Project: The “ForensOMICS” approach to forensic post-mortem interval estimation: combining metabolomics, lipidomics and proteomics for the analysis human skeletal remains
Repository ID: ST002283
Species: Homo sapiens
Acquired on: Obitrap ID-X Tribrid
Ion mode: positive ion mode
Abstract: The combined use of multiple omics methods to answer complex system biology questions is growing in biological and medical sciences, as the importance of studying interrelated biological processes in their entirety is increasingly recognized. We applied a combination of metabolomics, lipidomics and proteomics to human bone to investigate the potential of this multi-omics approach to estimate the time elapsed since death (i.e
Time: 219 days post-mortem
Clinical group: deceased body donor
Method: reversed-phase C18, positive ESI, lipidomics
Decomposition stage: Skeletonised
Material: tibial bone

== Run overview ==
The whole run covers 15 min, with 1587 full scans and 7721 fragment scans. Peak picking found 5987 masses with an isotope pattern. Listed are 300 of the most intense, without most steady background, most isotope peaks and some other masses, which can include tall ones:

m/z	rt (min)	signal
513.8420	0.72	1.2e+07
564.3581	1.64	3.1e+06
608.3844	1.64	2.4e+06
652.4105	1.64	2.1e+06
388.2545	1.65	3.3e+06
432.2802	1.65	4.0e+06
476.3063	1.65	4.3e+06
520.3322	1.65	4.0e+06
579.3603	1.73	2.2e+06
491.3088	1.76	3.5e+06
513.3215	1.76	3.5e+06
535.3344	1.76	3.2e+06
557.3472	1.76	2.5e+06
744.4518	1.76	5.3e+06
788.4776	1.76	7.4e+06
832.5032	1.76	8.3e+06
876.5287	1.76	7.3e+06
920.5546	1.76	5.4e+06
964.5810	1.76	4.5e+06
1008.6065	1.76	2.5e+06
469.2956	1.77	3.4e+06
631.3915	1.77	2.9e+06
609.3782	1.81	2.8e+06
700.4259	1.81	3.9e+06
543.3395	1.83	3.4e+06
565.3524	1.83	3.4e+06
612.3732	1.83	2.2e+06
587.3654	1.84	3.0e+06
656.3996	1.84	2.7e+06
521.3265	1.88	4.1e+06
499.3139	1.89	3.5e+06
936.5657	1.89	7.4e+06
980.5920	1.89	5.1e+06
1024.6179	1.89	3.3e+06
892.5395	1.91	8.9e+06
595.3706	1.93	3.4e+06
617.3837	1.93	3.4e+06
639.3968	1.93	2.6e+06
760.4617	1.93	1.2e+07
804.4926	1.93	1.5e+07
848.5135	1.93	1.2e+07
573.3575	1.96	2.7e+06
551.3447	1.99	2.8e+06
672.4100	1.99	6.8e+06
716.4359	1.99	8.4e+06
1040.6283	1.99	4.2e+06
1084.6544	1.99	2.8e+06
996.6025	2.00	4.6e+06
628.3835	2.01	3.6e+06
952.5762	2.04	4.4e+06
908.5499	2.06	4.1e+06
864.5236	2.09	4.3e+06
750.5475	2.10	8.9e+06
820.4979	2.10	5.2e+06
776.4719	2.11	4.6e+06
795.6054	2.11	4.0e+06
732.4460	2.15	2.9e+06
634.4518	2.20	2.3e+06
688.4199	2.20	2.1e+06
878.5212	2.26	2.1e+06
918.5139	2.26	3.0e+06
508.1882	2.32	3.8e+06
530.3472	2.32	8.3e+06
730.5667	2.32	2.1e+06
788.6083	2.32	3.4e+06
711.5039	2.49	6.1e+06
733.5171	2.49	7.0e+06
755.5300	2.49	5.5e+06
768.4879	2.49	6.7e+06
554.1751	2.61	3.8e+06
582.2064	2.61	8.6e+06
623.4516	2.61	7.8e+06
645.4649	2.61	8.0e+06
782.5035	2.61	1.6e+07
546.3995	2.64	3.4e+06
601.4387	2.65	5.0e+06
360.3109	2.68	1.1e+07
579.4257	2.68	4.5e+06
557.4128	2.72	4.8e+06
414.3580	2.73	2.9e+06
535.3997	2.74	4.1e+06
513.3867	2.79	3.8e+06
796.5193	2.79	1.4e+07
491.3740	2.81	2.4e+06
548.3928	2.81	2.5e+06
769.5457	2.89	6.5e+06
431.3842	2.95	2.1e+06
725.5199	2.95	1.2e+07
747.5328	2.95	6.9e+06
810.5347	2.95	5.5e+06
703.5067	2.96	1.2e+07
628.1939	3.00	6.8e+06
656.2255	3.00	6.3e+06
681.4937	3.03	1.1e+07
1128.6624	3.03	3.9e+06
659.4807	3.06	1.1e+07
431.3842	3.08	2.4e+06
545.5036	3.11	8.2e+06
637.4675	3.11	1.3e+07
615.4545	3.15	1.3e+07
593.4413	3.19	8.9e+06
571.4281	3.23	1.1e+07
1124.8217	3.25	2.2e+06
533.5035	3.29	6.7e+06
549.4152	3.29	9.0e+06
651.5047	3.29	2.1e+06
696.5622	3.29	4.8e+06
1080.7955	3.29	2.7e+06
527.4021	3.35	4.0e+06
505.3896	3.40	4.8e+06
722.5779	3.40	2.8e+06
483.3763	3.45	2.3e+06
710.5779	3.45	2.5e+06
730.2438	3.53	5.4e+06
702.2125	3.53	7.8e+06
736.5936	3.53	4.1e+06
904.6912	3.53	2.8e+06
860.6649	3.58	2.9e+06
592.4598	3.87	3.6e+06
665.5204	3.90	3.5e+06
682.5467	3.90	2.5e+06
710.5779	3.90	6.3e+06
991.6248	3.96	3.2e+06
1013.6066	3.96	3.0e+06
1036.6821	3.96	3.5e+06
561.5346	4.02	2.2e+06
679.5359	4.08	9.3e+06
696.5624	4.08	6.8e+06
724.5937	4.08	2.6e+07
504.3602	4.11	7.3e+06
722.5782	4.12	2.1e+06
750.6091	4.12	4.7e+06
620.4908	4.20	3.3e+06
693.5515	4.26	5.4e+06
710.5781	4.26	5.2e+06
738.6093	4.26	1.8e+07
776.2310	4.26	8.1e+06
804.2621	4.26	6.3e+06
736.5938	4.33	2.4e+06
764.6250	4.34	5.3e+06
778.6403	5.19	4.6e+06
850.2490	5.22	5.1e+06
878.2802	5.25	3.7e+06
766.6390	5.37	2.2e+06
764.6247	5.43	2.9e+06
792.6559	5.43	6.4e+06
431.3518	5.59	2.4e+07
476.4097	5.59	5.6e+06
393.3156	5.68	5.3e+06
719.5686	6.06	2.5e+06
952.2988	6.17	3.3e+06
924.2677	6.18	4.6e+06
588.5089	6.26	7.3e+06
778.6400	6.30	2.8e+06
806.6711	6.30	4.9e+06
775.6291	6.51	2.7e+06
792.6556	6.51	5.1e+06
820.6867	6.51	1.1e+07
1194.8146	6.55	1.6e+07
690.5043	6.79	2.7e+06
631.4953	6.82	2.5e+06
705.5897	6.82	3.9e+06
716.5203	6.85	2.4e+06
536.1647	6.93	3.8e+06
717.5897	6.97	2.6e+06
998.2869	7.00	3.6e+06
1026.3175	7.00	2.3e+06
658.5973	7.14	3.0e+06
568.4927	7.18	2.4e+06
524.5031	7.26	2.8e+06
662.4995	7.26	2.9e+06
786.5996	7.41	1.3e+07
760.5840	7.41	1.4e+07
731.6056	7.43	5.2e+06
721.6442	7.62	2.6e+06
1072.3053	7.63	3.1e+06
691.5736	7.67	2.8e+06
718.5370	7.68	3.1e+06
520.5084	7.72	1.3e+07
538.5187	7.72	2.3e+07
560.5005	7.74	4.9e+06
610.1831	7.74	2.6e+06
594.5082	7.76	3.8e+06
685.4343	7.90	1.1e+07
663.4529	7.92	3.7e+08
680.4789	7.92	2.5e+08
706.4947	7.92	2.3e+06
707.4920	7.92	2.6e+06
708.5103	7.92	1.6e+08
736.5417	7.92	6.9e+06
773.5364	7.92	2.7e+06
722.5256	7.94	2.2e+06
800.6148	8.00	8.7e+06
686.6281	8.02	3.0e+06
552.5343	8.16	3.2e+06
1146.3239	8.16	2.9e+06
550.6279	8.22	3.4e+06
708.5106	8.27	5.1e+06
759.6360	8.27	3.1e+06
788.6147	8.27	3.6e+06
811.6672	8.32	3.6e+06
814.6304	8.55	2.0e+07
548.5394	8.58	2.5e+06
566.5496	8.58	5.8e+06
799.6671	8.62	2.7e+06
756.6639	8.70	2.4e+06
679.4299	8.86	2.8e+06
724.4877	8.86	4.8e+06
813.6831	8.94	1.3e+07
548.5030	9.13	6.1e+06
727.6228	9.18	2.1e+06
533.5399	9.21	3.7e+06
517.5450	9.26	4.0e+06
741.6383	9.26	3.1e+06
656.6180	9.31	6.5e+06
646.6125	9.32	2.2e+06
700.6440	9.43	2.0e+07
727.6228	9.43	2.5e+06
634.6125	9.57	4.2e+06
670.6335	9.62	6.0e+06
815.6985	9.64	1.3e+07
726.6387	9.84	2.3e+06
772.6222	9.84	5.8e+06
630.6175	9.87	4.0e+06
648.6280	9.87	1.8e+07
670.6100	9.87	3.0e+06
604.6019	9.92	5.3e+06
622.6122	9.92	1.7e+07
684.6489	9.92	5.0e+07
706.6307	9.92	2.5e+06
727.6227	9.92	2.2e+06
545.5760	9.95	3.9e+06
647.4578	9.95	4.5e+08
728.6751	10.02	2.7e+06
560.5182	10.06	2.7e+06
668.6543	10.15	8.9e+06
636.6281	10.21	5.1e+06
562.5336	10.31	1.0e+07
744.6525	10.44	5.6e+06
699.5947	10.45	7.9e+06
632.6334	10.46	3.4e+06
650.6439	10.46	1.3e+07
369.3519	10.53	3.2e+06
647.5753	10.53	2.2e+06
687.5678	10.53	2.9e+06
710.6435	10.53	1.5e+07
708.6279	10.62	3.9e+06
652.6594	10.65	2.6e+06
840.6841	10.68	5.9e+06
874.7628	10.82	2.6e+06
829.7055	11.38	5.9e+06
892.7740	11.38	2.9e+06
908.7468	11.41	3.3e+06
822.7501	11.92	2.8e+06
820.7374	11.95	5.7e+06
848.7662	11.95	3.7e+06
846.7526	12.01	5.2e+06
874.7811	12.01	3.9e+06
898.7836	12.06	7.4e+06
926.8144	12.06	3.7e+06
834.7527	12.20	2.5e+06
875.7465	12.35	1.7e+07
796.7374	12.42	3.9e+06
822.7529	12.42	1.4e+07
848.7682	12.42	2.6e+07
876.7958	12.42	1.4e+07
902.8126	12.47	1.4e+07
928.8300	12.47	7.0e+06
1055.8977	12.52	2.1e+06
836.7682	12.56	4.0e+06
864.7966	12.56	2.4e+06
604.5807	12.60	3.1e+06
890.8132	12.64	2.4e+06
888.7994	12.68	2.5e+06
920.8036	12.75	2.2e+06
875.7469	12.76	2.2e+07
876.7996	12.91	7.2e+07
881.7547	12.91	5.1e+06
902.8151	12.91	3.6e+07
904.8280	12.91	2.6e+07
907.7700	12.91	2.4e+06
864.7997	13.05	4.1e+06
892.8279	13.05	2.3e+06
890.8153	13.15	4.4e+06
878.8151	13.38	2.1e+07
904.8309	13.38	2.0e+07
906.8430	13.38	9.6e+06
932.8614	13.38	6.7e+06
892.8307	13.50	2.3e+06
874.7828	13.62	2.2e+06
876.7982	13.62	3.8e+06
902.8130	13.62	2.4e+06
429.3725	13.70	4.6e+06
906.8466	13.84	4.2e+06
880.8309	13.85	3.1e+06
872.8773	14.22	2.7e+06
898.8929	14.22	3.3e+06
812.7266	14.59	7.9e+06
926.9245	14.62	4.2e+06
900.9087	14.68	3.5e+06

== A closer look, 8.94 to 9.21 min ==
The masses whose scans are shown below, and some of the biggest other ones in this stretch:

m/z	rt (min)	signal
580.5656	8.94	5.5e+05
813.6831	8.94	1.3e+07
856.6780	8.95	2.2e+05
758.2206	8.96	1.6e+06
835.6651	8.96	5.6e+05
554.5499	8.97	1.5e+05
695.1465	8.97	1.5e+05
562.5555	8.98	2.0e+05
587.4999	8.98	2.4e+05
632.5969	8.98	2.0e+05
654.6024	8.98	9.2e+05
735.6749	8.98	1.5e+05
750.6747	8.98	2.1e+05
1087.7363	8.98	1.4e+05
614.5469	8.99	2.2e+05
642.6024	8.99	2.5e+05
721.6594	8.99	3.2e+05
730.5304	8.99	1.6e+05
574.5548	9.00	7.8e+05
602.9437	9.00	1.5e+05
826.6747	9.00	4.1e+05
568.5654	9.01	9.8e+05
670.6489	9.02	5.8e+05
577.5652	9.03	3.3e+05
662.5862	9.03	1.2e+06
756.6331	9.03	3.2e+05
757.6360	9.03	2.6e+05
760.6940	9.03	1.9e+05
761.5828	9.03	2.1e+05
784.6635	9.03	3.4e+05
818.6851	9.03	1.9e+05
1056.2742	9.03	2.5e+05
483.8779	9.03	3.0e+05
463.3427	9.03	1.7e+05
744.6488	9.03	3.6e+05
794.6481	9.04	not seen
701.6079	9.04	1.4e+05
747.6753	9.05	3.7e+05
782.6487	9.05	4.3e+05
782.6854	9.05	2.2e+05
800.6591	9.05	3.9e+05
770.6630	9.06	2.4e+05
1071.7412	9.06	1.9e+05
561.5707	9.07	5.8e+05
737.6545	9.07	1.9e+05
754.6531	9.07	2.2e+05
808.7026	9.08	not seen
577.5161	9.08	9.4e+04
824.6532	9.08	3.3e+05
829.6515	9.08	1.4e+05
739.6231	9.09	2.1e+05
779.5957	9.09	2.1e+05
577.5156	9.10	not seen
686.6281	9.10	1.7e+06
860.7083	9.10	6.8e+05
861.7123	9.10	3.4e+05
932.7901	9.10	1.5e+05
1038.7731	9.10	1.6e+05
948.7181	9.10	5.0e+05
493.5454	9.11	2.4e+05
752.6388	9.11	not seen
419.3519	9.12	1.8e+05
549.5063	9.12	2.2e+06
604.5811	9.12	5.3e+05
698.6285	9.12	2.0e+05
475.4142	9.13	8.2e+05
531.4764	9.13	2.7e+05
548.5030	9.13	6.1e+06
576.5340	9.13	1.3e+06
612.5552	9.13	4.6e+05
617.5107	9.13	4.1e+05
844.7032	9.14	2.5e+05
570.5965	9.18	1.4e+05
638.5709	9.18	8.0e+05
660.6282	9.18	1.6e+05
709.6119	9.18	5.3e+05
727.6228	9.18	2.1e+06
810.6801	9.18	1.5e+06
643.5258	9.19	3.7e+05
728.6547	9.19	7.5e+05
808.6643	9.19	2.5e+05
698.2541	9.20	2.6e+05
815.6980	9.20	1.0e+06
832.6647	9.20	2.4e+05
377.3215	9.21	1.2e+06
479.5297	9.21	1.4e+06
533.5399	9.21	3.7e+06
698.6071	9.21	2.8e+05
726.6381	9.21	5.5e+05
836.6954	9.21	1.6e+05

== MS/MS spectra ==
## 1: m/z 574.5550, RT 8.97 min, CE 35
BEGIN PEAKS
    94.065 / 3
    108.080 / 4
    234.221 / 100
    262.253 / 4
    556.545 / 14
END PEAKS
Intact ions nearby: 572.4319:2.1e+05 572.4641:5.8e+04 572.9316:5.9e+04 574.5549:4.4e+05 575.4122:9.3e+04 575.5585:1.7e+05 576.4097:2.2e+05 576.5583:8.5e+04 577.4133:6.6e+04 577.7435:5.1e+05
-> The ion is C38H72NO2+. Confidence 0.99.
Peak formulas, by exact mass: 556.545: C38H70NO+ (H2O lost); 234.221: C16H28N+; 108.080: C7H10N+

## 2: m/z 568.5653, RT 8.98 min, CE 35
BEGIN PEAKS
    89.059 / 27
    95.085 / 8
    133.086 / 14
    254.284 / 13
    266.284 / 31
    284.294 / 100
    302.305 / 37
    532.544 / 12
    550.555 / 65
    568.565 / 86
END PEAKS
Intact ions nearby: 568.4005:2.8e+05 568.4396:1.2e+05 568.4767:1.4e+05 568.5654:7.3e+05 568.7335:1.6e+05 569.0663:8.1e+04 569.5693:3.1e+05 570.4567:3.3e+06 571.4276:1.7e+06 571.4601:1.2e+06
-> Tentative: Cer 36:0;O2 (C36H73NO3, [M+H]+). Sum composition; the individual chains are not resolved. (ceramide).
Peak formulas, by exact mass: 568.565: C36H74NO3+ (precursor); 550.555: C36H72NO2+ (H2O lost); 532.544: C36H70NO+ (2 H2O lost); 302.305: C18H40NO2+; 284.294: C18H38NO+; 266.284: C18H36N+; 254.284: C17H36N+; 95.085: C7H11+

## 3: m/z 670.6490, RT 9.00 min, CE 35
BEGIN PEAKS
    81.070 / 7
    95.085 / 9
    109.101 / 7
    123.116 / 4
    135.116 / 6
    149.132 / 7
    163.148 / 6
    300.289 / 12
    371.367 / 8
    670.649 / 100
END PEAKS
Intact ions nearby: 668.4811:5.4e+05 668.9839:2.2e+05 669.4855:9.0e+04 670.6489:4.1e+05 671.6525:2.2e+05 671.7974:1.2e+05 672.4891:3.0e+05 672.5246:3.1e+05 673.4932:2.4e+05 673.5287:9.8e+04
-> The ion is C45H84NO2+. Confidence 0.92. Likely class: Steroids and steroid derivatives.
Peak formulas, by exact mass: 670.649: C45H84NO2+ (precursor); 371.367: C27H47+; 300.289: C18H38NO2+; 163.148: C12H19+; 149.132: C11H17+; 135.116: C10H15+; 123.116: C9H15+; 109.101: C8H13+; 95.085: C7H11+; 81.070: C6H9+

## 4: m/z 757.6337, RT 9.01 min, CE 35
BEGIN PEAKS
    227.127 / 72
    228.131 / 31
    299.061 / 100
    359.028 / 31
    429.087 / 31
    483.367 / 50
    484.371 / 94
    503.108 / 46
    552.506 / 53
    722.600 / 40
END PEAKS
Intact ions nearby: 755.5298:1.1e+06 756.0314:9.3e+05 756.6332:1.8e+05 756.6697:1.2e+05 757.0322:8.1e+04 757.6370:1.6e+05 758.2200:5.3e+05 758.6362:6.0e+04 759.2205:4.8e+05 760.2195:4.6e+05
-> No confident formula. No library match. The spectrum may be mixed.

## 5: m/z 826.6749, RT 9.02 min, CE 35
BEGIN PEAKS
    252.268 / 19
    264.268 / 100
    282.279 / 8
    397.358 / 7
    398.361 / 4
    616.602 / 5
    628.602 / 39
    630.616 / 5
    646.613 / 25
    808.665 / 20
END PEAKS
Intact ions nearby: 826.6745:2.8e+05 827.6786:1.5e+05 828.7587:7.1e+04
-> [M+H]+ of HexCer 42:2;O3, C48H91NO9. Confidence 0.93.
Peak formulas, by exact mass: 808.665: C48H90NO8+ (H2O lost); 646.613: C42H80NO3+; 630.616: C42H80NO2+; 628.602: C42H78NO2+; 616.602: C41H78NO2+; 282.279: C18H36NO+; 264.268: C18H34N+; 252.268: C17H34N+

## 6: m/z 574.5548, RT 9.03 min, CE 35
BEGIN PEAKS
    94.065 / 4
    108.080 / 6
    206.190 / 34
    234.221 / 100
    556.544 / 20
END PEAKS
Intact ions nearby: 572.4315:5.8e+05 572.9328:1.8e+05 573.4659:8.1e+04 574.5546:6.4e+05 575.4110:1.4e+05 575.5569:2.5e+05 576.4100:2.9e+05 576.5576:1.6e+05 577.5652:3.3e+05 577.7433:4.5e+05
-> The ion is C38H72NO2+. Confidence 0.99.
Peak formulas, by exact mass: 556.544: C38H70NO+ (H2O lost); 234.221: C16H28N+; 206.190: C14H24N+; 108.080: C7H10N+; 94.065: C6H8N+

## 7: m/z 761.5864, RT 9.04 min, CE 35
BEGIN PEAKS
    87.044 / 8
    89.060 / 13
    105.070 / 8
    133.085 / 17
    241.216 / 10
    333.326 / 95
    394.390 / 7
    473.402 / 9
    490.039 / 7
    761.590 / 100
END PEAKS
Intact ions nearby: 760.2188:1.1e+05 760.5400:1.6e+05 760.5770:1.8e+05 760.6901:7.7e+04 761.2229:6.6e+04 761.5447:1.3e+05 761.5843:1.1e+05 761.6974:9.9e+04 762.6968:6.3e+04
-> The ion is C44H82NaO8+. Another ion of the same compound would help confirm this. The spectrum may be mixed.

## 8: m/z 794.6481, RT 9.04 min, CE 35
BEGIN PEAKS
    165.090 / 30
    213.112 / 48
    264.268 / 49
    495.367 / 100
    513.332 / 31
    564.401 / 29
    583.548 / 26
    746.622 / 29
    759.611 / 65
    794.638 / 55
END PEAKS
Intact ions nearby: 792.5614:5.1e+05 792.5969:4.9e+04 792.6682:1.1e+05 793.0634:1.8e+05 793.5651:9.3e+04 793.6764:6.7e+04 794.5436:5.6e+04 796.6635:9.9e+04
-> HexCer 18:1;O2/23:2, C47H87NO8, [M+H]+; hexosylceramide by its class-specific fragments. Double-bond positions are not determined.
Peak formulas, by exact mass: 759.611: C47H83O7+ (H2O + NH3 lost); 564.401: C33H56O7+•; 495.367: C29H51O6+; 264.268: C18H34N+; 213.112: C11H17O4+; 165.090: C10H13O2+

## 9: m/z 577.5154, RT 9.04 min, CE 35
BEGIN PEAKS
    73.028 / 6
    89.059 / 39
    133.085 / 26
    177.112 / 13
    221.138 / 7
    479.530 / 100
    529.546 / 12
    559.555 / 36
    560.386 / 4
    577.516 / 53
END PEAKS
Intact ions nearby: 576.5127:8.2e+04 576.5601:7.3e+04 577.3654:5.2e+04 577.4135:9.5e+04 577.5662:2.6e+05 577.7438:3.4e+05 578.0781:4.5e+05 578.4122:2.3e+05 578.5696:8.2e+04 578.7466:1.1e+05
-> Ion formula probably C37H69O4+. This scan alone may not settle the call.

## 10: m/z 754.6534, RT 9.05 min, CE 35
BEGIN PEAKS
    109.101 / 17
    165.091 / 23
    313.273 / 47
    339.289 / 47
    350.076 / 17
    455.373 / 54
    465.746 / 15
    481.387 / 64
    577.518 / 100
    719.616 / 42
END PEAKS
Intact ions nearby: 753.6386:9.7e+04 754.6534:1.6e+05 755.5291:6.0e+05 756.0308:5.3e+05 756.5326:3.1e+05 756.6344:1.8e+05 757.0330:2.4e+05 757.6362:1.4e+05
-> Ion formula probably C45H88NO7+.
Peak formulas, by exact mass: 719.616: C45H83O6+ (H2O + NH3 lost); 577.518: C37H69O4+; 481.387: C29H53O5+; 455.373: C27H51O5+; 339.289: C21H39O3+; 313.273: C19H37O3+; 165.091: C10H13O2+; 109.101: C8H13+

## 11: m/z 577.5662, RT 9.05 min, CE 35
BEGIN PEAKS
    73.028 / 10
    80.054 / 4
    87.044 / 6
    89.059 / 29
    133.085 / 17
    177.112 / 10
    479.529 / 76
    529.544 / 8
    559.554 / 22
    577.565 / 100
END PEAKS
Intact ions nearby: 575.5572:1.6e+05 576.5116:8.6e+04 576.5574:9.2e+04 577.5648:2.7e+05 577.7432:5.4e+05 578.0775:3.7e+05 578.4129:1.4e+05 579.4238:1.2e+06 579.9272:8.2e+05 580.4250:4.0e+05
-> Low-mass fragments fit 89.059 C4H9O2+, 87.044 C4H7O2+, 73.028 C3H5O2+. Commonly read as 89.059 (polyethylene glycol unit), though other structures fit. No confident formula. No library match. The spectrum may be mixed.

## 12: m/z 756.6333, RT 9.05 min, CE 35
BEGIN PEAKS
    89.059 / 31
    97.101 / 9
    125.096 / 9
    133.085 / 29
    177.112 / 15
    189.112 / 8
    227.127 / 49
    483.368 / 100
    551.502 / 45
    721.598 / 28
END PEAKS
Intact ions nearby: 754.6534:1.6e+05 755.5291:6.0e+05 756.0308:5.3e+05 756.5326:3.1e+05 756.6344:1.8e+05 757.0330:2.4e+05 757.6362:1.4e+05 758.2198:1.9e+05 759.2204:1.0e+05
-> Ion formula probably C44H86NO8+. The spectrum may be mixed.
Peak formulas, by exact mass: 721.598: C44H81O7+ (H2O + NH3 lost); 551.502: C35H67O4+; 483.368: C28H51O6+; 227.127: C12H19O4+; 189.112: C9H17O4+; 125.096: C8H13O+; 97.101: C7H13+

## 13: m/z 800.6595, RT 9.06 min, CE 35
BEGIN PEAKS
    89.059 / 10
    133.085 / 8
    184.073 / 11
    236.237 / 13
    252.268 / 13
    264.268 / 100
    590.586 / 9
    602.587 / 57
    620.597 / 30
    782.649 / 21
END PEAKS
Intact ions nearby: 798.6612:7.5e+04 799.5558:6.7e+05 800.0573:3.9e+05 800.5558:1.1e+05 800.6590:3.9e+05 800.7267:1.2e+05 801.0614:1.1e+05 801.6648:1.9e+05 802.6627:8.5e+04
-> Likely formula C46H89NO9 ([M+H]+, ion C46H90NO9+). Confidence 0.91. Likely class: Fatty Acyls.
Peak formulas, by exact mass: 782.649: C46H88NO8+ (H2O lost); 620.597: C40H78NO3+; 602.587: C40H76NO2+; 590.586: C39H76NO2+; 264.268: C18H34N+; 252.268: C17H34N+; 236.237: C16H30N+

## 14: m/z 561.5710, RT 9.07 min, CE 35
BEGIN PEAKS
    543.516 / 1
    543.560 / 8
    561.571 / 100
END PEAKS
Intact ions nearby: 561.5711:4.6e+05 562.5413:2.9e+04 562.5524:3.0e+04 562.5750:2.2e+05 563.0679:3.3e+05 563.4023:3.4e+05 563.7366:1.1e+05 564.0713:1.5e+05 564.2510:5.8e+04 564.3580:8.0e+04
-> Ion formula probably C37H73N2O+. Confidence 0.77.
Peak formulas, by exact mass: 561.571: C37H73N2O+ (precursor); 543.560: C37H71N2+ (H2O lost)

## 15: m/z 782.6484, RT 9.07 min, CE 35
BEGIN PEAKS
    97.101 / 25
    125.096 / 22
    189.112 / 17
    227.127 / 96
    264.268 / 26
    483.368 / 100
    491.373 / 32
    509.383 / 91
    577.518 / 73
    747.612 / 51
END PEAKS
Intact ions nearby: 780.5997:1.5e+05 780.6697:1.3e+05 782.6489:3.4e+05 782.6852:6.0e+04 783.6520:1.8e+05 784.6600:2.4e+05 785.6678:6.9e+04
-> Comes out with scan 13, and the two masses fit one molecule, C46H89NO9, as [M+H]+ there and [M+H-H2O]+ here. So this ion is probably C46H88NO8+.
Peak formulas, by exact mass: 747.612: C46H83O7+ (H2O + NH3 lost); 577.518: C37H69O4+; 509.383: C30H53O6+; 483.368: C28H51O6+; 264.268: C18H34N+; 227.127: C12H19O4+; 189.112: C9H17O4+; 125.096: C8H13O+; 97.101: C7H13+

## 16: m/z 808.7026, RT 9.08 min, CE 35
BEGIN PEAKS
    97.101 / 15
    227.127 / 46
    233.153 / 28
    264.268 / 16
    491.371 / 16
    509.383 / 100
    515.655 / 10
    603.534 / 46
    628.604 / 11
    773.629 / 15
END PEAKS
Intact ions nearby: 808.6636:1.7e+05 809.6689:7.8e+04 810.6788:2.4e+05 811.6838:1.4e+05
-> Ion formula probably C49H94NO7+.
Peak formulas, by exact mass: 603.534: C39H71O4+; 509.383: C30H53O6+; 264.268: C18H34N+; 233.153: C15H21O2+; 227.127: C12H19O4+; 97.101: C7H13+

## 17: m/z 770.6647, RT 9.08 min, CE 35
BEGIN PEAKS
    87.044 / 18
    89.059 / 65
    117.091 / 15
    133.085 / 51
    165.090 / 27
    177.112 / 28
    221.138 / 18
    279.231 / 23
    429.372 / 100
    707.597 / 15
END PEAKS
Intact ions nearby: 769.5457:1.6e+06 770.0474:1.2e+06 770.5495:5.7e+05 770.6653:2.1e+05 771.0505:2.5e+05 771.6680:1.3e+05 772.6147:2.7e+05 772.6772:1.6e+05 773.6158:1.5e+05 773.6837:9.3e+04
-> Low-mass fragments fit 117.091 C6H13O2+, 89.059 C4H9O2+, 87.044 C4H7O2+. Commonly read as 89.059 (polyethylene glycol unit), though other structures fit. No confident formula. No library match. The spectrum may be mixed.

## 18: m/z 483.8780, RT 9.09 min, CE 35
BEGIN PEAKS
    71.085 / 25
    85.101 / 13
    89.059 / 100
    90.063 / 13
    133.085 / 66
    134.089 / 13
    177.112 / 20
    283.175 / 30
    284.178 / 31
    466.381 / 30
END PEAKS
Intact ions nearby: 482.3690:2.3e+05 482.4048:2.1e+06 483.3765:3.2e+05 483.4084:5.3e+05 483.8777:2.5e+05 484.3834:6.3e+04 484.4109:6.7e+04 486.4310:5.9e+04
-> Low-mass fragments fit 89.059 C4H9O2+, 85.101 C6H13+, 71.085 C5H11+. Commonly read as 89.059 (polyethylene glycol unit), though other structures fit. No confident formula. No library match. The spectrum may be mixed.

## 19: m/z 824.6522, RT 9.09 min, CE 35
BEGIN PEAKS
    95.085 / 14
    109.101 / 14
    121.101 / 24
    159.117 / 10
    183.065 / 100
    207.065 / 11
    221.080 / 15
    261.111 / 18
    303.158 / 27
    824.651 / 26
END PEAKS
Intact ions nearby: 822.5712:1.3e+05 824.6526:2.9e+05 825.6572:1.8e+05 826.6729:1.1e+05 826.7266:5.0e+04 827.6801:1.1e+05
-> Ion formula probably C50H91KNO5+. Another ion of the same compound would help confirm this. Confidence 0.77.
Peak formulas, by exact mass: 824.651: C50H91KNO5+ (precursor); 303.158: C18H23O4+; 261.111: C15H17O4+; 221.080: C12H13O4+; 207.065: C11H11O4+; 183.065: C9H11O4+; 159.117: C12H15+; 121.101: C9H13+; 109.101: C8H13+; 95.085: C7H11+

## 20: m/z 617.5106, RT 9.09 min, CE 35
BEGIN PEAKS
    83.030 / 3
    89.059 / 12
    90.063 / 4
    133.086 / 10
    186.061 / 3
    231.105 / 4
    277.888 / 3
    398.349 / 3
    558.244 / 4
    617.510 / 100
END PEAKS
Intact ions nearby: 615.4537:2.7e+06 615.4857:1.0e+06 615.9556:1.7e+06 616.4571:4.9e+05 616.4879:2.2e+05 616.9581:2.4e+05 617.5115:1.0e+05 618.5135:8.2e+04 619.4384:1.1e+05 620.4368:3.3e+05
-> Ion formula probably C37H70NaO5+. This scan alone may not settle the call. The spectrum may be mixed.

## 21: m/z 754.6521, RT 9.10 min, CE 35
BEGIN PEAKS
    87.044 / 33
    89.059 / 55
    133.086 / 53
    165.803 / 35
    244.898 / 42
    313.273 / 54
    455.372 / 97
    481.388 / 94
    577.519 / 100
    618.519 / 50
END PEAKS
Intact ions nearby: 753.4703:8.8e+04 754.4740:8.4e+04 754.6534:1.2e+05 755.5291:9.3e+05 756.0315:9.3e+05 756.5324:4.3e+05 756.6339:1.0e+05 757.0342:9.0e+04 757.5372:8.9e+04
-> Ion formula probably C45H88NO7+.
Peak formulas, by exact mass: 577.519: C37H69O4+; 481.388: C29H53O5+; 455.372: C27H51O5+; 313.273: C19H37O3+; 87.044: C4H7O2+

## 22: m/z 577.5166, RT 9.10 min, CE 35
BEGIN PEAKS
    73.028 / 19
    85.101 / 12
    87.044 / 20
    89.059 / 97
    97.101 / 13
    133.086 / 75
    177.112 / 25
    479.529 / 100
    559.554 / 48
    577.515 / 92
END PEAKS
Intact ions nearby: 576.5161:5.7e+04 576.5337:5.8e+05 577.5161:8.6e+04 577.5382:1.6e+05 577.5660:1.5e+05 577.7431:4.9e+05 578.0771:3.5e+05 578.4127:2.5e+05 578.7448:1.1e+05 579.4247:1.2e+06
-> The ion is C37H69O4+. Confidence 0.96. Likely class: Glycerolipids. This scan alone may not settle the call. The spectrum may be mixed.
Peak formulas, by exact mass: 577.515: C37H69O4+ (precursor); 97.101: C7H13+; 87.044: C4H7O2+; 85.101: C6H13+; 73.028: C3H5O2+

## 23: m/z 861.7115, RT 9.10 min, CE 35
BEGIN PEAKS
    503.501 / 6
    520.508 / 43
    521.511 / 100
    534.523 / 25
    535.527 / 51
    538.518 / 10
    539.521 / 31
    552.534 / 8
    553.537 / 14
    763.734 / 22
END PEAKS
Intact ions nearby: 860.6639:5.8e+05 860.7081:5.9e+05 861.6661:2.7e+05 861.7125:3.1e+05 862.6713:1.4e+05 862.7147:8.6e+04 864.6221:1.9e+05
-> Ion formula probably C49H99NO8P+. What was isolated is the M+1 isotope of that ion.

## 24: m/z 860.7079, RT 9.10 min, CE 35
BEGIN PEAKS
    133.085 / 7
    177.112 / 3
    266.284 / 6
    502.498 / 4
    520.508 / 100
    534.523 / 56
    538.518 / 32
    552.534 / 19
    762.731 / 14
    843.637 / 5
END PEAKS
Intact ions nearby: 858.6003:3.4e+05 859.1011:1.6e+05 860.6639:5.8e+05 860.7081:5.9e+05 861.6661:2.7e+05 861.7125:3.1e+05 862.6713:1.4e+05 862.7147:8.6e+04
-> Ion formula probably C49H99NO8P+. Confidence 0.58.
Peak formulas, by exact mass: 762.731: C49H96NO4+ (H3PO4 lost); 552.534: C35H70NO3+; 538.518: C34H68NO3+; 534.523: C35H68NO2+; 520.508: C34H66NO2+; 502.498: C34H64NO+; 266.284: C18H36N+

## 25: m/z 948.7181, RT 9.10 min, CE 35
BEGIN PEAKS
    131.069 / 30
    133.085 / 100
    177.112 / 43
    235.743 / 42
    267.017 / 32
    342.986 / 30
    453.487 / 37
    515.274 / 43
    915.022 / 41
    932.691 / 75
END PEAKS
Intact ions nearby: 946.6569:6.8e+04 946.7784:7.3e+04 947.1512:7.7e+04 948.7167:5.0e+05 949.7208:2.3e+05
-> No confident formula. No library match.

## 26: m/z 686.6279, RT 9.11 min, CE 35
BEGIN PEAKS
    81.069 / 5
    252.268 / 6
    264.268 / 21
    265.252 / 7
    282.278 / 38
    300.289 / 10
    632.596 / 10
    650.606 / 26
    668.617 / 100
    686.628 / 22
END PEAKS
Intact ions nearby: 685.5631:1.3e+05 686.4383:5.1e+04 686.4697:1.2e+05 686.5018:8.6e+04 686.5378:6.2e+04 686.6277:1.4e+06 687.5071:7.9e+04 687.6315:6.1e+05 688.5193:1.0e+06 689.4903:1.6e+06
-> Tentatively the lipid Cer 41:0;O5 (C41H83NO6, [M+H]+). Confidence 0.52.
Peak formulas, by exact mass: 686.628: C41H84NO6+ (precursor); 668.617: C41H82NO5+ (H2O lost); 650.606: C41H80NO4+ (2 H2O lost); 632.596: C41H78NO3+ (3 H2O lost); 300.289: C18H38NO2+; 282.278: C18H36NO+; 265.252: C18H33O+; 264.268: C18H34N+; 252.268: C17H34N+; 81.069: C6H9+

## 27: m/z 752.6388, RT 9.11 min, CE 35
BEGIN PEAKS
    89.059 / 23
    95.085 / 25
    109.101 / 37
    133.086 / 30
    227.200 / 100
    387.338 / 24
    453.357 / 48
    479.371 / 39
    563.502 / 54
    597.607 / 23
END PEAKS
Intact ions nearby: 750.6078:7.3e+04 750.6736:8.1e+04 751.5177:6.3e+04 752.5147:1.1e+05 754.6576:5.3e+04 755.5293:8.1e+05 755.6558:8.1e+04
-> Ion formula probably C45H86NO7+. Confidence 0.86.
Peak formulas, by exact mass: 563.502: C36H67O4+; 479.371: C29H51O5+; 453.357: C27H49O5+; 227.200: C14H27O2+; 109.101: C8H13+; 95.085: C7H11+

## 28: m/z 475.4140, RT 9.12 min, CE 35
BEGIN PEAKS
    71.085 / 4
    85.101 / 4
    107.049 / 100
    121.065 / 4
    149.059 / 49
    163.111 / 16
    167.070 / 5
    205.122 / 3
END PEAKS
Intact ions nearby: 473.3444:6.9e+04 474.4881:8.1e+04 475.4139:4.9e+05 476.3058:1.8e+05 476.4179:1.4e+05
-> Tentatively octadecyl 3-(3-tert-butyl-4-hydroxyphenyl)propanoate, CCCCCCCCCCCCCCCCCCOC(=O)CCc1ccc(O)c(C(C)(C)C)c1 or a related isomer (C31H54O3, [M+H]+). Confidence 0.52. Likely class: Fatty Acyls.
Candidates for C31H54O3 [M+H]+, with the chance of each: octadecyl 3-(3-tert-butyl-4-hydroxyphenyl)propanoate, CCCCCCCCCCCCCCCCCCOC(=O)CCc1ccc(O)c(C(C)(C)C)c1: 41%; tetradecyl 3-(3,5-ditert-butyl-4-hydroxyphenyl)propanoate, CCCCCCCCCCCCCCOC(=O)CCc1cc(C(C)(C)C)c(O)c(C(C)(C)C)c1: 4%; not listed: 55%
Peak formulas, by exact mass: 167.070: C9H11O3+; 163.111: C11H15O+; 149.059: C9H9O2+; 121.065: C8H9O+; 107.049: C7H7O+; 71.085: C5H11+

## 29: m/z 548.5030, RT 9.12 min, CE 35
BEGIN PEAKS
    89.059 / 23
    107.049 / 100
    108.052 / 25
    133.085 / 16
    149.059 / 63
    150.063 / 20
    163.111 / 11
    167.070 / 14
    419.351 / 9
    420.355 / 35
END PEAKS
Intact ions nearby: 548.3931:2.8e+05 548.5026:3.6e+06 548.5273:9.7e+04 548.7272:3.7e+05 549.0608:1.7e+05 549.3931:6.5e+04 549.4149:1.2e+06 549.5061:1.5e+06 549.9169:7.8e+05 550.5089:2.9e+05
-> Likely Irganox 1076, CCCCCCCCCCCCCCCCCCOC(=O)CCc1cc(C(C)(C)C)c(O)c(C(C)(C)C)c1 or a close isomer (C35H62O3, [M+NH4]+). Confidence 0.78. Likely class: Fatty Acyls. This scan alone may not settle the call.
Peak formulas, by exact mass: 419.351: C27H47O3+; 167.070: C9H11O3+; 163.111: C11H15O+; 149.059: C9H9O2+; 107.049: C7H7O+

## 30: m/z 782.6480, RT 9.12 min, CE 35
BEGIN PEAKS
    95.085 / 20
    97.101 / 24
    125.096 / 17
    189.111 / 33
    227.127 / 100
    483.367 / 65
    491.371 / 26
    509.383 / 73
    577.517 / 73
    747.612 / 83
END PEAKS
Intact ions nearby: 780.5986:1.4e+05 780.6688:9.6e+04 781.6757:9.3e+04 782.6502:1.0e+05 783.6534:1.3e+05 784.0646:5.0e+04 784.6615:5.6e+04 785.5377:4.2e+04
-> Comes out with scan 13, and the two masses fit one molecule, C46H89NO9, as [M+H]+ there and [M+H-H2O]+ here. From this scan alone: Precursor loses H2O + NH3 to 747.612. Low-mass fragments fit 125.096 C8H13O+, 97.101 C7H13+, 95.085 C7H11+. No confident formula. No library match.

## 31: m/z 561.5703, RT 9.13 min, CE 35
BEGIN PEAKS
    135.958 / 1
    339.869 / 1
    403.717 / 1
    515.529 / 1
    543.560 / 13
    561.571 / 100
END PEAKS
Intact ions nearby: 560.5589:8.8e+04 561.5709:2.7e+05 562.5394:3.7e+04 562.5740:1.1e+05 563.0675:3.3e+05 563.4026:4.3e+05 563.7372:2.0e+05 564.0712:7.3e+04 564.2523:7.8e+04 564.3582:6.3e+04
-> Ion formula probably C37H73N2O+. Confidence 0.81.
Candidates for C37H72N2O [M+H]+, with the chance of each: 1,3-bis(octadec-1-enyl)urea, CCCCCCCCCCCCCCCCC=CNC(=O)NC=CCCCCCCCCCCCCCCCC: 12%; CCCCCCCCCCCCCCCCCCCC(O)CCC(=N)N1CCC(CC2CCCCCC2C)CC1: 3%; not listed: 85%
Peak formulas, by exact mass: 561.571: C37H73N2O+ (precursor); 543.560: C37H71N2+ (H2O lost); 515.529: C35H67N2+ (C2H6O lost)

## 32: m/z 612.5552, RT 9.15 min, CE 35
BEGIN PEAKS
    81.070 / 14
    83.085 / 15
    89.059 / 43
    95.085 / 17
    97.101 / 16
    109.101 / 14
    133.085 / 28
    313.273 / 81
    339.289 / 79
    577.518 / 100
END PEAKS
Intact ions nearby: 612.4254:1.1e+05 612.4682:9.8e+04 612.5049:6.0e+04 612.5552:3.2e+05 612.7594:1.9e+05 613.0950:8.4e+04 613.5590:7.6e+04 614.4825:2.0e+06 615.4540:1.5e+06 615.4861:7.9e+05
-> Ion formula probably C37H74NO5+.
Peak formulas, by exact mass: 577.518: C37H69O4+ (H2O + NH3 lost); 339.289: C21H39O3+; 313.273: C19H37O3+; 109.101: C8H13+; 97.101: C7H13+; 95.085: C7H11+; 83.085: C6H11+; 81.070: C6H9+

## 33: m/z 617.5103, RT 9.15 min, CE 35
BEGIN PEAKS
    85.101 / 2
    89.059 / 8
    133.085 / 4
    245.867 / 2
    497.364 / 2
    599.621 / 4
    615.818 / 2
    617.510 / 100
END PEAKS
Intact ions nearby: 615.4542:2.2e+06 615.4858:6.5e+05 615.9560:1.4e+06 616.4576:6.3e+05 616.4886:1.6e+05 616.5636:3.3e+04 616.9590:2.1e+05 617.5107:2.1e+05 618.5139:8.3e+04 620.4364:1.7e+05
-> Ion formula probably C37H70NaO5+.
Peak formulas, by exact mass: 617.510: C37H70NaO5+ (precursor); 85.101: C6H13+

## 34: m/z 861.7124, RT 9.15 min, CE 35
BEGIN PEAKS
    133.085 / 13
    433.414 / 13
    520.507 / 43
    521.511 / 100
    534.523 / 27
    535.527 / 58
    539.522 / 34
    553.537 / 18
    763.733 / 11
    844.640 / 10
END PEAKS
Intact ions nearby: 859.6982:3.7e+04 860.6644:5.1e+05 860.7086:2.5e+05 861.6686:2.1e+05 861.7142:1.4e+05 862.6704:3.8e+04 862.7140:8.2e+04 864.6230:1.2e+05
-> Ion formula probably C49H99NO8P+. What was isolated is the M+1 isotope of that ion. The spectrum may be mixed.

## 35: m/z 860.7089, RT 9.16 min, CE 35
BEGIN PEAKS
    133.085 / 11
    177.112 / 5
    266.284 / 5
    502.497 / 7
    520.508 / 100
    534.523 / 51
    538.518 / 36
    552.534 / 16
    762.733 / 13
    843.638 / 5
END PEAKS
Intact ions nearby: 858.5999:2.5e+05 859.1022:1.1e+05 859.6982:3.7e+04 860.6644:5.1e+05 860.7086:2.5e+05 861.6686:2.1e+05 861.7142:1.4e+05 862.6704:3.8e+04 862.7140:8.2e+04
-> Ion formula probably C49H99NO8P+. Confidence 0.58. The spectrum may be mixed.
Peak formulas, by exact mass: 762.733: C49H96NO4+ (H3PO4 lost); 552.534: C35H70NO3+; 538.518: C34H68NO3+; 534.523: C35H68NO2+; 520.508: C34H66NO2+; 502.497: C34H64NO+; 266.284: C18H36N+

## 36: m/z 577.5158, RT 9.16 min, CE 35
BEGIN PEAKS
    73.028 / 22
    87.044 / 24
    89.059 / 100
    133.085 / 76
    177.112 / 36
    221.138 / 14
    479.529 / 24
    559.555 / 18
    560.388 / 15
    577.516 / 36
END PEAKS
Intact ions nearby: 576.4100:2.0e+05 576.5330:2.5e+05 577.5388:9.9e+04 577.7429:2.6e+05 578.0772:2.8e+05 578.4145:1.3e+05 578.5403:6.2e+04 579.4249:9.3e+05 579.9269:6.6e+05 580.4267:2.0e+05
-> Ion formula probably C37H69O4+.
Peak formulas, by exact mass: 577.516: C37H69O4+ (precursor); 87.044: C4H7O2+; 73.028: C3H5O2+

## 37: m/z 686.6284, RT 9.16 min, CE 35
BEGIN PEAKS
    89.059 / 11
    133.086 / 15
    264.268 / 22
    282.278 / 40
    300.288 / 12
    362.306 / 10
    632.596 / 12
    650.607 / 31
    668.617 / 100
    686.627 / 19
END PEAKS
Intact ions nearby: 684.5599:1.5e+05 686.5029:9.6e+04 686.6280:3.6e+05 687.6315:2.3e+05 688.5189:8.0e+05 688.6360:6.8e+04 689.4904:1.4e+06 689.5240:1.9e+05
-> Tentatively the lipid Cer 41:0;O5 (C41H83NO6, [M+H]+). Confidence 0.52.
Peak formulas, by exact mass: 686.627: C41H84NO6+ (precursor); 668.617: C41H82NO5+ (H2O lost); 650.607: C41H80NO4+ (2 H2O lost); 632.596: C41H78NO3+ (3 H2O lost); 362.306: C23H40NO2+; 300.288: C18H38NO2+; 282.278: C18H36NO+; 264.268: C18H34N+

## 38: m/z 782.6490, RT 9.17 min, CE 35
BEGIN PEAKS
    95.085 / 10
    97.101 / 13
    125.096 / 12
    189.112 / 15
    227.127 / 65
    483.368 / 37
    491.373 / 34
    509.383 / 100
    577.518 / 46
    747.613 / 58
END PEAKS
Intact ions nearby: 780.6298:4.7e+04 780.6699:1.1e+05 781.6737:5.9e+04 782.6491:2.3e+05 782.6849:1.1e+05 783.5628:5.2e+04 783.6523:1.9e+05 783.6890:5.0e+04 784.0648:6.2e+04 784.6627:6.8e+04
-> Comes out with scan 13, and together they fit one molecule, C46H89NO9, as [M+H]+ there and [M+H-H2O]+ here. So this ion is probably C46H88NO8+.
Peak formulas, by exact mass: 747.613: C46H83O7+ (H2O + NH3 lost); 577.518: C37H69O4+; 509.383: C30H53O6+; 483.368: C28H51O6+; 227.127: C12H19O4+; 189.112: C9H17O4+; 125.096: C8H13O+; 97.101: C7H13+; 95.085: C7H11+

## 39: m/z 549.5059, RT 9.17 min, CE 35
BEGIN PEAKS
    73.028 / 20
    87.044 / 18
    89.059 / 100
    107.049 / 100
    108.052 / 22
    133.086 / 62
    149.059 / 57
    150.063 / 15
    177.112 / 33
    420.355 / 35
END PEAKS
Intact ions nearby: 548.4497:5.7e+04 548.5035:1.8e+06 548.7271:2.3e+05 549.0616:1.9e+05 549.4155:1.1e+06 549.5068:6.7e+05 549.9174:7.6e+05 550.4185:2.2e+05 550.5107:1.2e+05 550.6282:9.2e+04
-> Likely Irganox 1076, CCCCCCCCCCCCCCCCCCOC(=O)CCc1cc(C(C)(C)C)c(O)c(C(C)(C)C)c1 or a close isomer (C35H62O3, [M+NH4]+). Confidence 0.78. Likely class: Fatty Acyls. What was isolated is the M+1 isotope of that ion. The spectrum may be mixed.

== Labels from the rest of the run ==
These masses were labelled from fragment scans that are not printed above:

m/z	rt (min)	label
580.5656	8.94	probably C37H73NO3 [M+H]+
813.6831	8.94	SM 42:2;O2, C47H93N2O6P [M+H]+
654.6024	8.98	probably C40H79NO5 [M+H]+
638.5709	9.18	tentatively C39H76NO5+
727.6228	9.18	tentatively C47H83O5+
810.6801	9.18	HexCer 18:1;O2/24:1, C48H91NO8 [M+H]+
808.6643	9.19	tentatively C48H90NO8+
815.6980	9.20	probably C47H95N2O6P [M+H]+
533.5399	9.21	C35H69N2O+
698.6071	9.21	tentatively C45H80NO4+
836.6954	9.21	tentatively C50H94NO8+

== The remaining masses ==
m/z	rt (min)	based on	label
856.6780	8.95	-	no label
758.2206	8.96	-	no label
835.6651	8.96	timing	probably [M+Na]+ of the molecule that gives 813.6831 (SM 42:2;O2)
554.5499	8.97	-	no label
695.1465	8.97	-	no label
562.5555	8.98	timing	probably [M+H-H2O]+ of the molecule that gives 580.5656 (C37H73NO3)
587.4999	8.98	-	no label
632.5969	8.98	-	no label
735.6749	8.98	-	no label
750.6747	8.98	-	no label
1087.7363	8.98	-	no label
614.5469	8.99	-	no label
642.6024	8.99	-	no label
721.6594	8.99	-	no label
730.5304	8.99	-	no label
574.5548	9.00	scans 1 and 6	C38H72NO2+
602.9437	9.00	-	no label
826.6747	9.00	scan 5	HexCer 42:2;O3, C48H91NO9 [M+H]+
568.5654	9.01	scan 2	tentatively Cer 36:0;O2 or an isomer, C36H73NO3 [M+H]+
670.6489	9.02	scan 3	C45H84NO2+
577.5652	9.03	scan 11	no label
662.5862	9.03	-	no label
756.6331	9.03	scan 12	tentatively C44H86NO8+ (the spectrum may be mixed)
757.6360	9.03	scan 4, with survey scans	probably an isotope peak of 756.6331
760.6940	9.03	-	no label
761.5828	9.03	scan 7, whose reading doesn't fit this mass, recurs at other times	no label (perhaps background, or a peak's tail)
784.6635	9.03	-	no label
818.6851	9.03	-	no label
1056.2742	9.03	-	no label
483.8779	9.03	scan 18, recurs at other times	no label (perhaps background, or a peak's tail)
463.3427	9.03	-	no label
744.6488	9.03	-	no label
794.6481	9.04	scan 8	HexCer 18:1;O2/23:2, C47H87NO8 [M+H]+ (not in the survey scan, so doubtful)
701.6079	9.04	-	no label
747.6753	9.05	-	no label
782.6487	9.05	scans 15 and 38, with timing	probably [M+H-H2O]+ of the molecule that gives 800.6591 (C46H89NO9)
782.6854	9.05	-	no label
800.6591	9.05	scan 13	probably C46H89NO9 [M+H]+
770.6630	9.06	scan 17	no label
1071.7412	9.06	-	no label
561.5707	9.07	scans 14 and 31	tentatively C37H73N2O+
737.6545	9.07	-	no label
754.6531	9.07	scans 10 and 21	tentatively C45H88NO7+
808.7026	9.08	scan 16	tentatively C49H94NO7+ (not in the survey scan, so doubtful)
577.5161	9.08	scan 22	probably C37H69O4+ (the spectrum may be mixed)
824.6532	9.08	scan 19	tentatively C50H91KNO5+
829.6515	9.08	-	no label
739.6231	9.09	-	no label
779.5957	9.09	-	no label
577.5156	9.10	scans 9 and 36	tentatively C37H69O4+ (not in the survey scan, so doubtful)
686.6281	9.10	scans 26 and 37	tentatively Cer 41:0;O5, C41H83NO6 [M+H]+
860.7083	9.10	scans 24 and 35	tentatively C49H99NO8P+
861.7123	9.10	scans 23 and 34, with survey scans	probably an isotope peak of 860.7083
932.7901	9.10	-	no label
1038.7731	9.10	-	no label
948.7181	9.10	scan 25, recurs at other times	no label (perhaps background, or a peak's tail)
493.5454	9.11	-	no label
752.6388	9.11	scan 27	tentatively C45H86NO7+ (not in the survey scan, so doubtful)
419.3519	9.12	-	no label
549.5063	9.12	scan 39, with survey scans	probably an isotope peak of 548.5030
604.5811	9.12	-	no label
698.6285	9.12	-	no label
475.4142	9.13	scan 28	tentatively octadecyl 3-(3-tert-butyl-4-hydroxyphenyl)propanoate or an isomer, C31H54O3 [M+H]+, usually a lab contaminant
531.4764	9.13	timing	probably [M+H]+ of the molecule that gives 548.5030 (likely Irganox 1076 or an isomer), usually a lab contaminant
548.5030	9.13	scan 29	likely Irganox 1076 or an isomer, C35H62O3 [M+NH4]+, usually a lab contaminant
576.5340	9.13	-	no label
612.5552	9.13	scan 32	tentatively C37H74NO5+
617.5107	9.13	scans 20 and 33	tentatively C37H70NaO5+ (the spectrum may be mixed)
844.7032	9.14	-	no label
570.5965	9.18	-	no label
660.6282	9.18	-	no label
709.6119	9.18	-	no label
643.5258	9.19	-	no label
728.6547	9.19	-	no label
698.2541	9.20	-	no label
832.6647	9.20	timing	probably [M+Na]+ of the molecule that gives 810.6801 (HexCer 18:1;O2/24:1)
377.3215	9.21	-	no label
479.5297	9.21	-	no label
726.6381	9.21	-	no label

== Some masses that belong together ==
- At 8.94 min, 2 masses probably come from one molecule, SM 42:2;O2 (C47H93N2O6P): 813.6831 [M+H]+ and 835.6651 [M+Na]+.
- At 8.94 min, 2 masses probably come from one molecule, C37H73NO3: 580.5656 [M+H]+ and 562.5555 [M+H-H2O]+.
- At 9.05 min, 2 masses probably come from one molecule, C46H89NO9: 800.6591 [M+H]+ and 782.6487 [M+H-H2O]+.
- At 9.13 min, 2 masses probably come from one molecule, likely Irganox 1076 or an isomer (C35H62O3), usually a lab contaminant: 548.5030 [M+NH4]+ and 531.4764 [M+H]+.
- At 9.18 min, 2 masses probably come from one molecule, HexCer 18:1;O2/24:1 (C48H91NO8): 810.6801 [M+H]+ and 832.6647 [M+Na]+.